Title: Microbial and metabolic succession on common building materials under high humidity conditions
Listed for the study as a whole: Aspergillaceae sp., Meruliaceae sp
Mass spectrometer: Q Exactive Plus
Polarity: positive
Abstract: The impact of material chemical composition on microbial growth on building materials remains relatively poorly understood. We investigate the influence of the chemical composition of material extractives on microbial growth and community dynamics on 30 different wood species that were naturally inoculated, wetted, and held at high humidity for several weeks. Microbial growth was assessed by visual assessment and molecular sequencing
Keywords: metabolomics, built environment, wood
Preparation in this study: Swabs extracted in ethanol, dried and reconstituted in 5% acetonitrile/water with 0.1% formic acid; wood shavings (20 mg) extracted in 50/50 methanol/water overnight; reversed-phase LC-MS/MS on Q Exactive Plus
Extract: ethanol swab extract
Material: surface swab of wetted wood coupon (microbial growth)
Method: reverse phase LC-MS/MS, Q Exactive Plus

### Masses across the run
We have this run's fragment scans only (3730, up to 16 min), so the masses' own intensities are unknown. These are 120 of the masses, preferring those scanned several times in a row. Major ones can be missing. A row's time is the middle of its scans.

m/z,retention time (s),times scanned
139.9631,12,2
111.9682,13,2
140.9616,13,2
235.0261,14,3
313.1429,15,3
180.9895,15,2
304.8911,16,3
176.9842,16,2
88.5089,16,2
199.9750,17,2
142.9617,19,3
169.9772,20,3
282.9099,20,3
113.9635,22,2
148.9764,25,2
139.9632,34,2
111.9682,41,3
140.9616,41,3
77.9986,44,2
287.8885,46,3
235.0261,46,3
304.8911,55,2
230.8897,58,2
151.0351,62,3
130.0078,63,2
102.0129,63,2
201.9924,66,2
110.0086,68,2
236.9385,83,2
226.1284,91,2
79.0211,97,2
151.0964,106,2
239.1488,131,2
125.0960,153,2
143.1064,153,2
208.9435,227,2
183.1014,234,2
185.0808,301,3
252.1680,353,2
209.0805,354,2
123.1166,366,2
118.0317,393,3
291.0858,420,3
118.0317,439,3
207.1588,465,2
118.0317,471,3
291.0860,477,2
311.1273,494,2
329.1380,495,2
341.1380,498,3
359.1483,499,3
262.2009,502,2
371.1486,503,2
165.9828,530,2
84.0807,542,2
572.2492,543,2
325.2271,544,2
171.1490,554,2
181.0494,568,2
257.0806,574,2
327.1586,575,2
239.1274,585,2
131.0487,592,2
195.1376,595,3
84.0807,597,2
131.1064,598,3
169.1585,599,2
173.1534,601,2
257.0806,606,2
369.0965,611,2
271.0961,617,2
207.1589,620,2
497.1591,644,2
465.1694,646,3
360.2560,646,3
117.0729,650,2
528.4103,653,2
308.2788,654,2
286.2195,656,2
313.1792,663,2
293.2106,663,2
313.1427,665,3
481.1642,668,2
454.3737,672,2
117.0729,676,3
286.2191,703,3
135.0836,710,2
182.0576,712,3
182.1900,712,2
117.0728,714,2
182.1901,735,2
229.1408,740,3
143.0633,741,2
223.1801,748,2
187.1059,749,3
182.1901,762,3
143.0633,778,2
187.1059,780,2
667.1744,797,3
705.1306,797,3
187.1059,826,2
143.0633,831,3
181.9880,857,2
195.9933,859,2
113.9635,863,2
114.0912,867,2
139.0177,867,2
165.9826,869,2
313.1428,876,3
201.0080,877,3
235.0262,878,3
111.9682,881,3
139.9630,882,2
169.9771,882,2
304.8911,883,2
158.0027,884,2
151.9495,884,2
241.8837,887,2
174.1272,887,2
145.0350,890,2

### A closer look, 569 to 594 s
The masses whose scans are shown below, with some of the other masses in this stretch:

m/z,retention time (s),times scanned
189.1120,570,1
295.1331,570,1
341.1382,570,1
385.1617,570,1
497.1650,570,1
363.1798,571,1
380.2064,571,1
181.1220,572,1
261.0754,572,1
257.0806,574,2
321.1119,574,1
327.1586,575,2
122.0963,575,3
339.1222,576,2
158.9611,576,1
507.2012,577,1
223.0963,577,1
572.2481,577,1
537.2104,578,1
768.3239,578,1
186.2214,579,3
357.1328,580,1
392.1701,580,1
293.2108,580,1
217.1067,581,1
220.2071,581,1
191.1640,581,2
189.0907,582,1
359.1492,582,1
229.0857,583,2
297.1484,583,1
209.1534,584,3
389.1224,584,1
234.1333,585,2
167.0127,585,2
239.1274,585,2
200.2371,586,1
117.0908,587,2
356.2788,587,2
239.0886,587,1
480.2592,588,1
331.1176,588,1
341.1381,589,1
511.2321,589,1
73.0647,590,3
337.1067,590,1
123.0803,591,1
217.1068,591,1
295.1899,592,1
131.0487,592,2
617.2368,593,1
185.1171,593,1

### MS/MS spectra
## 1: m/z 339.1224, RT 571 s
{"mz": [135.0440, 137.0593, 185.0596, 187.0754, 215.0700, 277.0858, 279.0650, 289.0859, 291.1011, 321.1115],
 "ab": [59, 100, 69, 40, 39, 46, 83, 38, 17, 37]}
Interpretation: Composition C20H19O5+; not identified further.
Candidates for C20H20O6 [M+H-H2O]+, with the chance of each:
- Pluviatilol, COc1cc(C2OCC3C(c4ccc5c(c4)OCO5)OCC23)ccc1O: 26%
- COc1cc(CC2C(=Cc3ccc4c(c3)OCO4)COC2O)ccc1O (in silico): 4%
- COc1ccc(C2OCC3C(c4ccc5c(c4)OCO5)OCC23)cc1O: 3%
- none of these: 67%
Annotated peaks:
- m/z 321.1115 C20H17O4+ loss of H2O
- m/z 291.1011 C19H15O3+ loss of CH4O2
- m/z 289.0859 C19H13O3+
- m/z 279.0650 C17H11O4+ loss of C3H8O
- m/z 277.0858 C18H13O3+ loss of C2H6O2
- m/z 215.0700 C13H11O3+
- m/z 187.0754 C12H11O2+
- m/z 185.0596 C12H9O2+
- m/z 137.0593 C8H9O2+
- m/z 135.0440 C8H7O2+

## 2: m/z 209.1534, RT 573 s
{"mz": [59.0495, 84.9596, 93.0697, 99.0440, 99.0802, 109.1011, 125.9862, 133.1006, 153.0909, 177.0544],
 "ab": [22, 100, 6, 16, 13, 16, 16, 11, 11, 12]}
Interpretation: Composition C13H21O2+; not identified further. Much of the strong signal is not assigned to this ion.

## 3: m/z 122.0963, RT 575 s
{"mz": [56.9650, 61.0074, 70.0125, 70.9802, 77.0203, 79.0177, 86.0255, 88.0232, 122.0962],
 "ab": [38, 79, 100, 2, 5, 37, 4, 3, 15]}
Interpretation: Ion formula probably C8H12N+. The call may need more than this one scan. Much of the strong signal is not assigned to this ion.

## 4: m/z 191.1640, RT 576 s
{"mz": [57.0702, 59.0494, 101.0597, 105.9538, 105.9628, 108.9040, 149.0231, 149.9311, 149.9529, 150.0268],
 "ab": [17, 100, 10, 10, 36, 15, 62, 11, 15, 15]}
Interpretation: Likely formula C10H22O3 ([M+H]+, ion C10H23O3+). Much of the strong signal is not assigned to this ion.

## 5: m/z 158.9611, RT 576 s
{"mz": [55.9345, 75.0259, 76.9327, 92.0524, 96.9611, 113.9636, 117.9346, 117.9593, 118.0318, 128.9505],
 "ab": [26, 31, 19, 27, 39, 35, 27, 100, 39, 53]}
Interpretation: Reads as inorganic or metal-containing ion.

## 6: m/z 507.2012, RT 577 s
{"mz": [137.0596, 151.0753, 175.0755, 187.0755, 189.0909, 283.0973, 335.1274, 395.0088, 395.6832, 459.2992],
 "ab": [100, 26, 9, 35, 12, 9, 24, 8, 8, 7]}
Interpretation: Ion formula probably C29H31O8+.
Annotated peaks:
- m/z 335.1274 C21H19O4+
- m/z 189.0909 C12H13O2+
- m/z 187.0755 C12H11O2+
- m/z 175.0755 C11H11O2+
- m/z 151.0753 C9H11O2+
- m/z 137.0596 C8H9O2+

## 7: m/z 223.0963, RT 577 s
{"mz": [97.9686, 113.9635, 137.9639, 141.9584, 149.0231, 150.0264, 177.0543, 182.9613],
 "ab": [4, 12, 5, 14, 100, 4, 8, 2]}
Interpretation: Tentatively Diethyl phthalate, CCOC(=O)c1ccccc1C(=O)OCC (C12H14O4, [M+H]+). Likely class: Benzene and substituted derivatives.
Candidates for C12H14O4 [M+H]+, with the chance of each:
- Diethyl phthalate, CCOC(=O)c1ccccc1C(=O)OCC: 63%
- none of these: 37%
Annotated peaks:
- m/z 177.0543 C10H9O3+ loss of C2H6O
- m/z 149.0231 C8H5O3+ loss of C4H10O

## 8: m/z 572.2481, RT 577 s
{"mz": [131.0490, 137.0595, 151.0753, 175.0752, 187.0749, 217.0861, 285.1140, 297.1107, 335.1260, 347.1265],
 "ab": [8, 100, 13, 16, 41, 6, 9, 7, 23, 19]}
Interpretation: Likely formula C30H34O10 ([M+NH4]+, ion C30H38NO10+).
Annotated peaks:
- m/z 347.1265 C22H19O4+
- m/z 335.1260 C21H19O4+
- m/z 297.1107 C18H17O4+
- m/z 217.0861 C13H13O3+
- m/z 187.0749 C12H11O2+
- m/z 175.0752 C11H11O2+
- m/z 151.0753 C9H11O2+
- m/z 137.0595 C8H9O2+
- m/z 131.0490 C9H7O+

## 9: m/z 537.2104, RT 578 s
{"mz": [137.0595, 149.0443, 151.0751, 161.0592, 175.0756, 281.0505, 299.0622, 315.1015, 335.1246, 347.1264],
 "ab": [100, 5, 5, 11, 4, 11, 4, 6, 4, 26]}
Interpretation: Composition C30H33O9+; not identified further. This scan alone may not settle the call.
Annotated peaks:
- m/z 347.1264 C22H19O4+
- m/z 315.1015 C21H15O3+
- m/z 175.0756 C11H11O2+
- m/z 161.0592 C10H9O2+
- m/z 151.0751 C9H11O2+
- m/z 149.0443 C5H9O5+
- m/z 137.0595 C8H9O2+

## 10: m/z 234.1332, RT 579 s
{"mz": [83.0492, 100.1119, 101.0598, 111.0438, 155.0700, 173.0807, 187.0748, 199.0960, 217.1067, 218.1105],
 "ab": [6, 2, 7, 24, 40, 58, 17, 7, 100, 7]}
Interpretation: Composition C10H20NO5+; not identified further.
Annotated peaks:
- m/z 217.1067 C10H17O5+ loss of NH3
- m/z 199.0960 C10H15O4+ loss of H2O + NH3
- m/z 173.0807 C8H13O4+ loss of C2H7NO
- m/z 155.0700 C8H11O3+
- m/z 111.0438 C6H7O2+
- m/z 101.0598 C5H9O2+
- m/z 83.0492 C5H7O+

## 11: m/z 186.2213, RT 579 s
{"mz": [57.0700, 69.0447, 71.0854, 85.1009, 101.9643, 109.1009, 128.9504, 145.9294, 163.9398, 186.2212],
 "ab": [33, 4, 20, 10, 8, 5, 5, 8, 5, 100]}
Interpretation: Composition C12H28N+; not identified further. Likely class: Organonitrogen compounds.
Annotated peaks:
- m/z 186.2212 precursor
- m/z 85.1009 C6H13+
- m/z 71.0854 C5H11+
- m/z 57.0700 C4H9+

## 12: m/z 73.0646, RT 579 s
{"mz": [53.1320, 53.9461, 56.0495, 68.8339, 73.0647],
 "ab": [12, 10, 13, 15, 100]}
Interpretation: Composition C4H9O+; not identified further. This scan alone may not settle the call.

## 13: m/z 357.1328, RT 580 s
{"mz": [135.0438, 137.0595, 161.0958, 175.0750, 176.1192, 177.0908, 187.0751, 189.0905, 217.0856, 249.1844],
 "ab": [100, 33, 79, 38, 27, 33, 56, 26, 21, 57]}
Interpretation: Likely formula C20H20O6 ([M+H]+, ion C20H21O6+).
Candidates for C20H20O6 [M+H]+, with the chance of each:
- Pluviatilol, COc1cc(C2OCC3C(c4ccc5c(c4)OCO5)OCC23)ccc1O: 16%
- COc1cc(C2OCC3(c4ccc5c(c4)OCO5)COCC23)ccc1O: 4%
- COc1ccc(C2OCC3C(c4ccc5c(c4)OCO5)OCC23)cc1O: 4%
- none of these: 76%
Annotated peaks:
- m/z 217.0856 C13H13O3+
- m/z 189.0905 C12H13O2+
- m/z 187.0751 C12H11O2+
- m/z 177.0908 C11H13O2+
- m/z 176.1192 C12H16O+•
- m/z 175.0750 C11H11O2+
- m/z 161.0958 C11H13O+
- m/z 137.0595 C8H9O2+
- m/z 135.0438 C8H7O2+

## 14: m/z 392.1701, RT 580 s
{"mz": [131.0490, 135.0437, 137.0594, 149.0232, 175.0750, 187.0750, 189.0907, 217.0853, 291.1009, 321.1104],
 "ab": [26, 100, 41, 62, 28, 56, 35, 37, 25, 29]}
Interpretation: Likely formula C20H22O7 ([M+NH4]+, ion C20H26NO7+).
Annotated peaks:
- m/z 321.1104 C20H17O4+
- m/z 291.1009 C19H15O3+
- m/z 217.0853 C13H13O3+
- m/z 189.0907 C12H13O2+
- m/z 187.0750 C12H11O2+
- m/z 175.0750 C11H11O2+
- m/z 149.0232 C8H5O3+
- m/z 137.0594 C8H9O2+
- m/z 135.0437 C8H7O2+
- m/z 131.0490 C9H7O+

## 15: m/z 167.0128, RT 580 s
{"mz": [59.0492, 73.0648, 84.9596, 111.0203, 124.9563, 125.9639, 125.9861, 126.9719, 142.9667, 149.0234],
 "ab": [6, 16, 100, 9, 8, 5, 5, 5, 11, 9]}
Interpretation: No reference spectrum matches. No confident formula.

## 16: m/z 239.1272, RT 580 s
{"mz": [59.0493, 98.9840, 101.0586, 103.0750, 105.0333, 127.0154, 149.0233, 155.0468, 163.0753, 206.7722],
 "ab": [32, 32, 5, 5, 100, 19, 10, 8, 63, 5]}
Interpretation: Likely formula C13H18O4 ([M+H]+, ion C13H19O4+).
Candidates for C13H18O4 [M+H]+, with the chance of each:
- 2-[2-(2-methoxyethoxy)ethoxy]-1-phenylethanone, COCCOCCOCC(=O)c1ccccc1: 14%
- 1-(2-hydroxypropoxy)propan-2-yl benzoate, CC(O)COCC(C)OC(=O)c1ccccc1: 9%
- none of these: 77%
Annotated peaks:
- m/z 163.0753 C10H11O2+ loss of C3H8O2
- m/z 105.0333 C7H5O+
- m/z 103.0750 C5H11O2+
- m/z 101.0586 C5H9O2+
- m/z 59.0493 C3H7O+

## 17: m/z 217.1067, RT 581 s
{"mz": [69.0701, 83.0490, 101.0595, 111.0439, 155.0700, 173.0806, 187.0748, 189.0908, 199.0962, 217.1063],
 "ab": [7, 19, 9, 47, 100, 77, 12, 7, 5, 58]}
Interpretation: [M+H]+ of C10H16O5; a weak lead is Lactone G (AA-DEG), O=C1CCCCC(=O)OCCOCCO1 or something close to it.
Candidates, with the chance of each:
- Lactone G (AA-DEG), O=C1CCCCC(=O)OCCOCCO1 as [M+H]+: 46%
- bis(2-hydroxyethyl) hexanedioate, O=C(CCCCC(=O)OCCO)OCCO as [M+H-H2O]+: 7%
- 6-[2-(2-hydroxyethoxy)ethoxy]-6-oxohexanoic acid, O=C(O)CCCCC(=O)OCCOCCO as [M+H-H2O]+: 6%
- none of these: 41%
Annotated peaks:
- m/z 217.1063 precursor
- m/z 199.0962 C10H15O4+ loss of H2O
- m/z 173.0806 C8H13O4+ loss of C2H4O
- m/z 155.0700 C8H11O3+ loss of C2H6O2
- m/z 111.0439 C6H7O2+
- m/z 101.0595 C5H9O2+
- m/z 83.0490 C5H7O+
- m/z 69.0701 C5H9+

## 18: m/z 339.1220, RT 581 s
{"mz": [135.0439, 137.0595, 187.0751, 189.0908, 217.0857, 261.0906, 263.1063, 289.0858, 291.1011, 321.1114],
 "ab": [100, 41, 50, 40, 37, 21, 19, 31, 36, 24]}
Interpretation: Comes out with scan 14, and together they fit one molecule, C20H22O7, as [M+NH4]+ there and [M+H-2H2O]+ here. So this ion is probably C20H19O5+.
Annotated peaks:
- m/z 321.1114 C20H17O4+ loss of H2O
- m/z 291.1011 C19H15O3+ loss of CH4O2
- m/z 289.0858 C19H13O3+
- m/z 263.1063 C18H15O2+ loss of C2H4O3
- m/z 261.0906 C18H13O2+ loss of C2H6O3
- m/z 217.0857 C13H13O3+
- m/z 189.0908 C12H13O2+
- m/z 187.0751 C12H11O2+
- m/z 137.0595 C8H9O2+
- m/z 135.0439 C8H7O2+

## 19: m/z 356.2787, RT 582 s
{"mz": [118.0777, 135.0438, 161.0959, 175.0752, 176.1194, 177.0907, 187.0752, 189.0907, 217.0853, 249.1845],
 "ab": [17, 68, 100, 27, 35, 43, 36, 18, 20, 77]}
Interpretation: Likely formula C20H34O4 ([M+NH4]+, ion C20H38NO4+). This scan alone may not settle the call.
Candidates for C20H34O4 [M+NH4]+, with the chance of each:
- 1,4-bis(2-tert-butylperoxypropan-2-yl)benzene, CC(C)(C)OOC(C)(C)c1ccc(C(C)(C)OOC(C)(C)C)cc1: 35%
- none of these: 65%
Annotated peaks:
- m/z 189.0907 C12H13O2+
- m/z 177.0907 C11H13O2+
- m/z 176.1194 C12H16O+•
- m/z 175.0752 C11H11O2+
- m/z 161.0959 C11H13O+
- m/z 135.0438 C8H7O2+
- m/z 118.0777 C9H10+•

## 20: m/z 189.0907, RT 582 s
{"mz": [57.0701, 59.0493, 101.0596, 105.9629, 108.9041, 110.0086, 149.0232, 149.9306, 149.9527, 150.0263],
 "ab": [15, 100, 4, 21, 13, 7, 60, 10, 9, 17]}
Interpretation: Ion formula probably C12H13O2+. May be an in-source fragment.
Annotated peaks:
- m/z 101.0596 C5H9O2+ loss of C7H4
- m/z 59.0493 C3H7O+
- m/z 57.0701 C4H9+

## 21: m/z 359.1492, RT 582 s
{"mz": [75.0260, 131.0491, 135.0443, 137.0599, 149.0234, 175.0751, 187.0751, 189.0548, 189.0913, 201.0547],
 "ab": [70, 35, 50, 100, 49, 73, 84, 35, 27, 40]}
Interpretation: Likely formula C20H22O6 ([M+H]+, ion C20H23O6+).
Candidates for C20H22O6 [M+H]+, with the chance of each:
- pinoresinol, COc1cc(C2OCC3C(c4ccc(O)c(OC)c4)OCC23)ccc1O: 17%
- COc1cc(C2OC(c3ccc4c(c3)OCO4)C(CO)C2C)ccc1O: 4%
- COc1cc(CC2COC(c3ccc4c(c3)OCO4)C2CO)ccc1O: 3%
- none of these: 76%
Annotated peaks:
- m/z 201.0547 C12H9O3+
- m/z 189.0913 C12H13O2+
- m/z 189.0548 C11H9O3+
- m/z 187.0751 C12H11O2+
- m/z 175.0751 C11H11O2+
- m/z 149.0234 C8H5O3+
- m/z 137.0599 C8H9O2+
- m/z 135.0443 C8H7O2+
- m/z 131.0491 C9H7O+

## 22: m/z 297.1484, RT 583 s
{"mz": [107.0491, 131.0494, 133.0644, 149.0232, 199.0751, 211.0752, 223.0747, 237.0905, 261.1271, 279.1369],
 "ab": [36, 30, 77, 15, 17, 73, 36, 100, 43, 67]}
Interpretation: Composition C19H21O3+; not identified further.
Annotated peaks:
- m/z 279.1369 C19H19O2+ loss of H2O
- m/z 261.1271 C19H17O+ loss of 2 H2O
- m/z 237.0905 C16H13O2+ loss of C3H8O
- m/z 223.0747 C15H11O2+ loss of C4H10O
- m/z 211.0752 C14H11O2+ loss of C5H10O
- m/z 199.0751 C13H11O2+ loss of C6H10O
- m/z 149.0232 C8H5O3+
- m/z 133.0644 C9H9O+
- m/z 131.0494 C9H7O+
- m/z 107.0491 C7H7O+

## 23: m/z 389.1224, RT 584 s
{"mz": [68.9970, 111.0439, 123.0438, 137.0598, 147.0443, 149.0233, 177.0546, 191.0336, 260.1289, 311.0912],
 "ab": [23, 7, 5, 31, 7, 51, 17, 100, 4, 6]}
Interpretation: Likely formula C20H20O8 ([M+H]+, ion C20H21O8+).
Annotated peaks:
- m/z 311.0912 C18H15O5+ loss of C2H6O3
- m/z 191.0336 C10H7O4+
- m/z 177.0546 C10H9O3+
- m/z 149.0233 C8H5O3+
- m/z 147.0443 C9H7O2+
- m/z 137.0598 C8H9O2+
- m/z 123.0438 C7H7O2+
- m/z 111.0439 C6H7O2+
- m/z 68.9970 C3HO2+

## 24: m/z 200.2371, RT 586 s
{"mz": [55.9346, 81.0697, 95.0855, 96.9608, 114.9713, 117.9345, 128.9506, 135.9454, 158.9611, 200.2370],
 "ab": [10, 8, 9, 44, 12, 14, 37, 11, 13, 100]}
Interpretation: Composition C13H30N+; not identified further. This scan alone may not settle the call. Much of the strong signal is not assigned to this ion.

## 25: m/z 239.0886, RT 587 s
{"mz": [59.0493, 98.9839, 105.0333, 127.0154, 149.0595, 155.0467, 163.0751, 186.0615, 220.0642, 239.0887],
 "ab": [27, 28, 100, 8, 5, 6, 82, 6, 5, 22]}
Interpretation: Tentatively Lactone G (AA-DEG), O=C1CCCCC(=O)OCCOCCO1 (C10H16O5, [M+Na]+). Another ion of the same compound would help confirm this.
Annotated peaks:
- m/z 239.0887 precursor
- m/z 163.0751 C10H11O2+
- m/z 149.0595 C9H9O2+
- m/z 105.0333 C7H5O+
- m/z 59.0493 C3H7O+

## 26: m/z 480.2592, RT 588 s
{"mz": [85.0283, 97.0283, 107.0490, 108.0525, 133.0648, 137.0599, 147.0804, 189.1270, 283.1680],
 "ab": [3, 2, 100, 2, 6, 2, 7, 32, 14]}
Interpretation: [M+NH4]+, C25H34O8, OCC1OC(OC(CCCCc2ccc(O)cc2)CCc2ccc(O)cc2)C(O)C(O)C1O, 2-[1,7-bis(4-hydroxyphenyl)heptan-3-yloxy]-6-(hydroxymethyl)oxane-3,4,5-triol [level 2] A positional isomer or stereoisomer could give the same spectrum.
Annotated peaks:
- m/z 283.1680 C19H23O2+
- m/z 189.1270 C13H17O+
- m/z 147.0804 C10H11O+
- m/z 133.0648 C9H9O+
- m/z 107.0490 C7H7O+
- m/z 97.0283 C5H5O2+
- m/z 85.0283 C4H5O2+

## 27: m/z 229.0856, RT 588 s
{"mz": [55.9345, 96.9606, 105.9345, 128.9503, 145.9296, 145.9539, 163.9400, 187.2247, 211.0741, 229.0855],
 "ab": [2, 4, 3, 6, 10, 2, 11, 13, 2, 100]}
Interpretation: Ion formula probably C14H13O3+.

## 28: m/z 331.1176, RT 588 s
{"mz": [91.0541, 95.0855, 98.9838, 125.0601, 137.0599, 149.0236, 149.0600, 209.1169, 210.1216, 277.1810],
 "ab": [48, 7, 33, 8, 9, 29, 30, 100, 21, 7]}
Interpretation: Composition C18H19O6+; not identified further. This scan alone may not settle the call.

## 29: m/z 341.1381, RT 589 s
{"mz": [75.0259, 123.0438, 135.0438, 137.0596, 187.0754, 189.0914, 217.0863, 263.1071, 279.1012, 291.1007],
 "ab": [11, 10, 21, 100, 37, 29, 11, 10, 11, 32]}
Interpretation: Composition C20H21O5+; not identified further. Likely class: Furanoid lignans.
Annotated peaks:
- m/z 291.1007 C19H15O3+
- m/z 279.1012 C18H15O3+ loss of C2H6O2
- m/z 263.1071 C18H15O2+ loss of C2H6O3
- m/z 217.0863 C13H13O3+
- m/z 189.0914 C12H13O2+
- m/z 187.0754 C12H11O2+
- m/z 137.0596 C8H9O2+
- m/z 135.0438 C8H7O2+
- m/z 123.0438 C7H7O2+

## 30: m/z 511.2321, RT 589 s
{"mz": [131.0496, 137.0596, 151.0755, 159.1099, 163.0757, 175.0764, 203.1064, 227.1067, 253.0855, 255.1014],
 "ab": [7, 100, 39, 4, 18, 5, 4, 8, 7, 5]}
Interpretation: Ion formula probably C29H35O8+.
Annotated peaks:
- m/z 255.1014 C16H15O3+
- m/z 253.0855 C16H13O3+
- m/z 227.1067 C15H15O2+
- m/z 203.1064 C13H15O2+
- m/z 163.0757 C10H11O2+
- m/z 151.0755 C9H11O2+
- m/z 137.0596 C8H9O2+
- m/z 131.0496 C9H7O+

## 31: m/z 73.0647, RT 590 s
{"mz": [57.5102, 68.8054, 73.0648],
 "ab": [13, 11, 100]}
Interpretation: Composition C4H9O+; not identified further. This scan alone may not settle the call.

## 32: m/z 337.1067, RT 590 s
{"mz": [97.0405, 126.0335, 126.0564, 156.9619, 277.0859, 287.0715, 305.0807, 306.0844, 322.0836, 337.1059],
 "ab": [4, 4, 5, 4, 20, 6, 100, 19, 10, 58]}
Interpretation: Composition C20H17O5+; not identified further.
Candidates for C20H18O6 [M+H-H2O]+, with the chance of each:
- 3-Hydroxyterphenyllin, COc1cc(-c2ccc(O)cc2)c(OC)c(O)c1-c1ccc(O)c(O)c1: 17%
- none of these: 83%
Annotated peaks:
- m/z 337.1059 precursor
- m/z 322.0836 C19H14O5+•
- m/z 305.0807 C19H13O4+ loss of CH4O
- m/z 277.0859 C18H13O3+ loss of C2H4O2

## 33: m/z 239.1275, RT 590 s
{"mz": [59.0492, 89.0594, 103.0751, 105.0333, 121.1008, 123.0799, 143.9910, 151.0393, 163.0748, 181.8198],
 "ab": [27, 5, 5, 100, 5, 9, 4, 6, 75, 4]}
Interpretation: Likely formula C13H18O4 ([M+H]+, ion C13H19O4+).
Candidates for C13H18O4 [M+H]+, with the chance of each:
- 2-[2-(2-methoxyethoxy)ethoxy]-1-phenylethanone, COCCOCCOCC(=O)c1ccccc1: 14%
- 1-(2-hydroxypropoxy)propan-2-yl benzoate, CC(O)COCC(C)OC(=O)c1ccccc1: 9%
- none of these: 77%
Annotated peaks:
- m/z 163.0748 C10H11O2+ loss of C3H8O2
- m/z 151.0393 C8H7O3+ loss of C5H12O
- m/z 123.0799 C8H11O+
- m/z 121.1008 C9H13+
- m/z 105.0333 C7H5O+
- m/z 103.0751 C5H11O2+
- m/z 89.0594 C4H9O2+
- m/z 59.0492 C3H7O+

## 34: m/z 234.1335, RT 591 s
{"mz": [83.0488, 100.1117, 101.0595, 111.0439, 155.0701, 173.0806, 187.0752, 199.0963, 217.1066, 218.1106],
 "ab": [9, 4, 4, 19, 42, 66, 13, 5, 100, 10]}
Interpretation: Composition C10H20NO5+; not identified further.
Annotated peaks:
- m/z 217.1066 C10H17O5+ loss of NH3
- m/z 199.0963 C10H15O4+ loss of H2O + NH3
- m/z 173.0806 C8H13O4+ loss of C2H7NO
- m/z 155.0701 C8H11O3+
- m/z 111.0439 C6H7O2+
- m/z 83.0488 C5H7O+

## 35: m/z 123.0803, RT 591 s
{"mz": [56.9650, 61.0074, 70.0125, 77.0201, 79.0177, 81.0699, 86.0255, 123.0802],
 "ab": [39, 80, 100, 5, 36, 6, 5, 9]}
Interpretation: Likely formula C8H10O ([M+H]+, ion C8H11O+). Much of the strong signal is not assigned to this ion.

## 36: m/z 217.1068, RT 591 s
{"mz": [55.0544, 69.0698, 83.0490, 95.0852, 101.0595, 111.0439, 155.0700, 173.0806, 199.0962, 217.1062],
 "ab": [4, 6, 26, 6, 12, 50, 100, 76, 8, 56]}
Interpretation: Composition C10H17O5+; not identified further.
Annotated peaks:
- m/z 217.1062 precursor
- m/z 199.0962 C10H15O4+ loss of H2O
- m/z 173.0806 C8H13O4+ loss of C2H4O
- m/z 155.0700 C8H11O3+ loss of C2H6O2
- m/z 111.0439 C6H7O2+
- m/z 101.0595 C5H9O2+
- m/z 95.0852 C7H11+
- m/z 83.0490 C5H7O+
- m/z 69.0698 C5H9+

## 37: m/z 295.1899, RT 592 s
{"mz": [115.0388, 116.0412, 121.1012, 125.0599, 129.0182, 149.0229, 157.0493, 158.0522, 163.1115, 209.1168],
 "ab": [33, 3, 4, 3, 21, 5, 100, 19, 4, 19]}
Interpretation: Likely formula C17H26O4 ([M+H]+, ion C17H27O4+).
Annotated peaks:
- m/z 209.1168 C12H17O3+ loss of C5H10O
- m/z 157.0493 C7H9O4+
- m/z 149.0229 C8H5O3+
- m/z 129.0182 C5H5O4+
- m/z 115.0388 C5H7O3+

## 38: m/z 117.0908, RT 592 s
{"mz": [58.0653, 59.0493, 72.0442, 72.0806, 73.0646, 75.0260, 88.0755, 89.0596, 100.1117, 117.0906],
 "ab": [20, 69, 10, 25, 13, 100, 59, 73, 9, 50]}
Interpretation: Ion formula probably C6H13O2+. May be an in-source fragment.

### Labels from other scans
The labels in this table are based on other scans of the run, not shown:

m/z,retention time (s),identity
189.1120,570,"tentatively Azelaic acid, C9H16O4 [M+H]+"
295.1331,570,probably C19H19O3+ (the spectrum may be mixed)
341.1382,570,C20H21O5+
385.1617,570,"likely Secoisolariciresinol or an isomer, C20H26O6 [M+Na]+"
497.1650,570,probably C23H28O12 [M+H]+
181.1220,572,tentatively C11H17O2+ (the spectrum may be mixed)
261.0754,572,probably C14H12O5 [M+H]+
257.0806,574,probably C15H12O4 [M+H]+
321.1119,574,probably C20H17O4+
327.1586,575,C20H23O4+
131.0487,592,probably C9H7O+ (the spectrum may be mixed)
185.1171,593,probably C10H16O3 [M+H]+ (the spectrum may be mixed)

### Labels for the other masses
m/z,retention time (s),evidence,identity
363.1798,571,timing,probably [M+H]+ of the molecule that gives 385.1617 (likely Secoisolariciresinol or an isomer)
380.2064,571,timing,probably [M+NH4]+ of the molecule that gives 385.1617 (likely Secoisolariciresinol or an isomer)
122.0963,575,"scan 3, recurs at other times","tentatively C8H12N+ (the spectrum may be mixed) (perhaps background, or a peak's tail)"
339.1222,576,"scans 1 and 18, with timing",probably [M+H-2H2O]+ of the molecule that gives 392.1701 (C20H22O7)
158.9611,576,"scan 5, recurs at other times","probably an inorganic or metal-containing ion (perhaps background, or a peak's tail)"
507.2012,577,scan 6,tentatively C29H31O8+
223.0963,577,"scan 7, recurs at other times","tentatively Diethyl phthalate, C12H14O4 [M+H]+, usually a lab contaminant (perhaps background, or a peak's tail)"
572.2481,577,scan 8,probably C30H34O10 [M+NH4]+
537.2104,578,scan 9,probably C30H33O9+
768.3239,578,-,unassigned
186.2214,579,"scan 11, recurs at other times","C12H28N+ (perhaps background, or a peak's tail)"
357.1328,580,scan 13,probably C20H20O6 [M+H]+
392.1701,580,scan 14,probably C20H22O7 [M+NH4]+
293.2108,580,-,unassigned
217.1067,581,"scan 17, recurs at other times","tentatively Lactone G (AA-DEG) or an isomer, C10H16O5 [M+H]+, usually a lab contaminant (perhaps background, or a peak's tail)"
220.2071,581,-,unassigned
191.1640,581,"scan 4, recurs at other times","probably C10H22O3 [M+H]+ (the spectrum may be mixed) (perhaps background, or a peak's tail)"
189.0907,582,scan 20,tentatively C12H13O2+
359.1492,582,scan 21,probably C20H22O6 [M+H]+
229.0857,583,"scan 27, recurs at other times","tentatively C14H13O3+ (perhaps background, or a peak's tail)"
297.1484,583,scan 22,C19H21O3+
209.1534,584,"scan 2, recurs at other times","probably C13H21O2+ (the spectrum may be mixed) (perhaps background, or a peak's tail)"
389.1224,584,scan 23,probably C20H20O8 [M+H]+
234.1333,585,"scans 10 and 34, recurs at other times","C10H20NO5+ (perhaps background, or a peak's tail)"
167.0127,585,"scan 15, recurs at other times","unassigned (perhaps background, or a peak's tail)"
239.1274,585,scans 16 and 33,probably C13H18O4 [M+H]+
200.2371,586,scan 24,probably C13H30N+ (the spectrum may be mixed)
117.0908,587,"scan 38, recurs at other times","tentatively C6H13O2+ (perhaps background, or a peak's tail)"
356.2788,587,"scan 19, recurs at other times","probably C20H34O4 [M+NH4]+ (perhaps background, or a peak's tail)"
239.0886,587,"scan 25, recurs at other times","tentatively Lactone G (AA-DEG), C10H16O5 [M+Na]+, usually a lab contaminant (perhaps background, or a peak's tail)"
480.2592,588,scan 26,"putatively 2-[1,7-bis(4-hydroxyphenyl)heptan-3-yloxy]-6-(hydroxymethyl)oxane-3,4,5-triol or an isomer, C25H34O8 [M+NH4]+"
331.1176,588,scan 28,probably C18H19O6+
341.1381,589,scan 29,C20H21O5+
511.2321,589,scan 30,tentatively C29H35O8+
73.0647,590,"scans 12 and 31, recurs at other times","probably C4H9O+ (perhaps background, or a peak's tail)"
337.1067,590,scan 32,C20H17O5+
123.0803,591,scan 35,probably C8H10O [M+H]+ (the spectrum may be mixed)
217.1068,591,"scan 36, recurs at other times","C10H17O5+ (perhaps background, or a peak's tail)"
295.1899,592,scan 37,probably C17H26O4 [M+H]+
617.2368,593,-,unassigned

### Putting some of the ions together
- At 570 s, 3 masses probably come from one molecule, likely Secoisolariciresinol or an isomer (C20H26O6): 385.1617 [M+Na]+, 363.1798 [M+H]+ and 380.2064 [M+NH4]+.
- At 580 s, 2 masses probably come from one molecule, C20H22O7: 392.1701 [M+NH4]+ and 339.1222 [M+H-2H2O]+.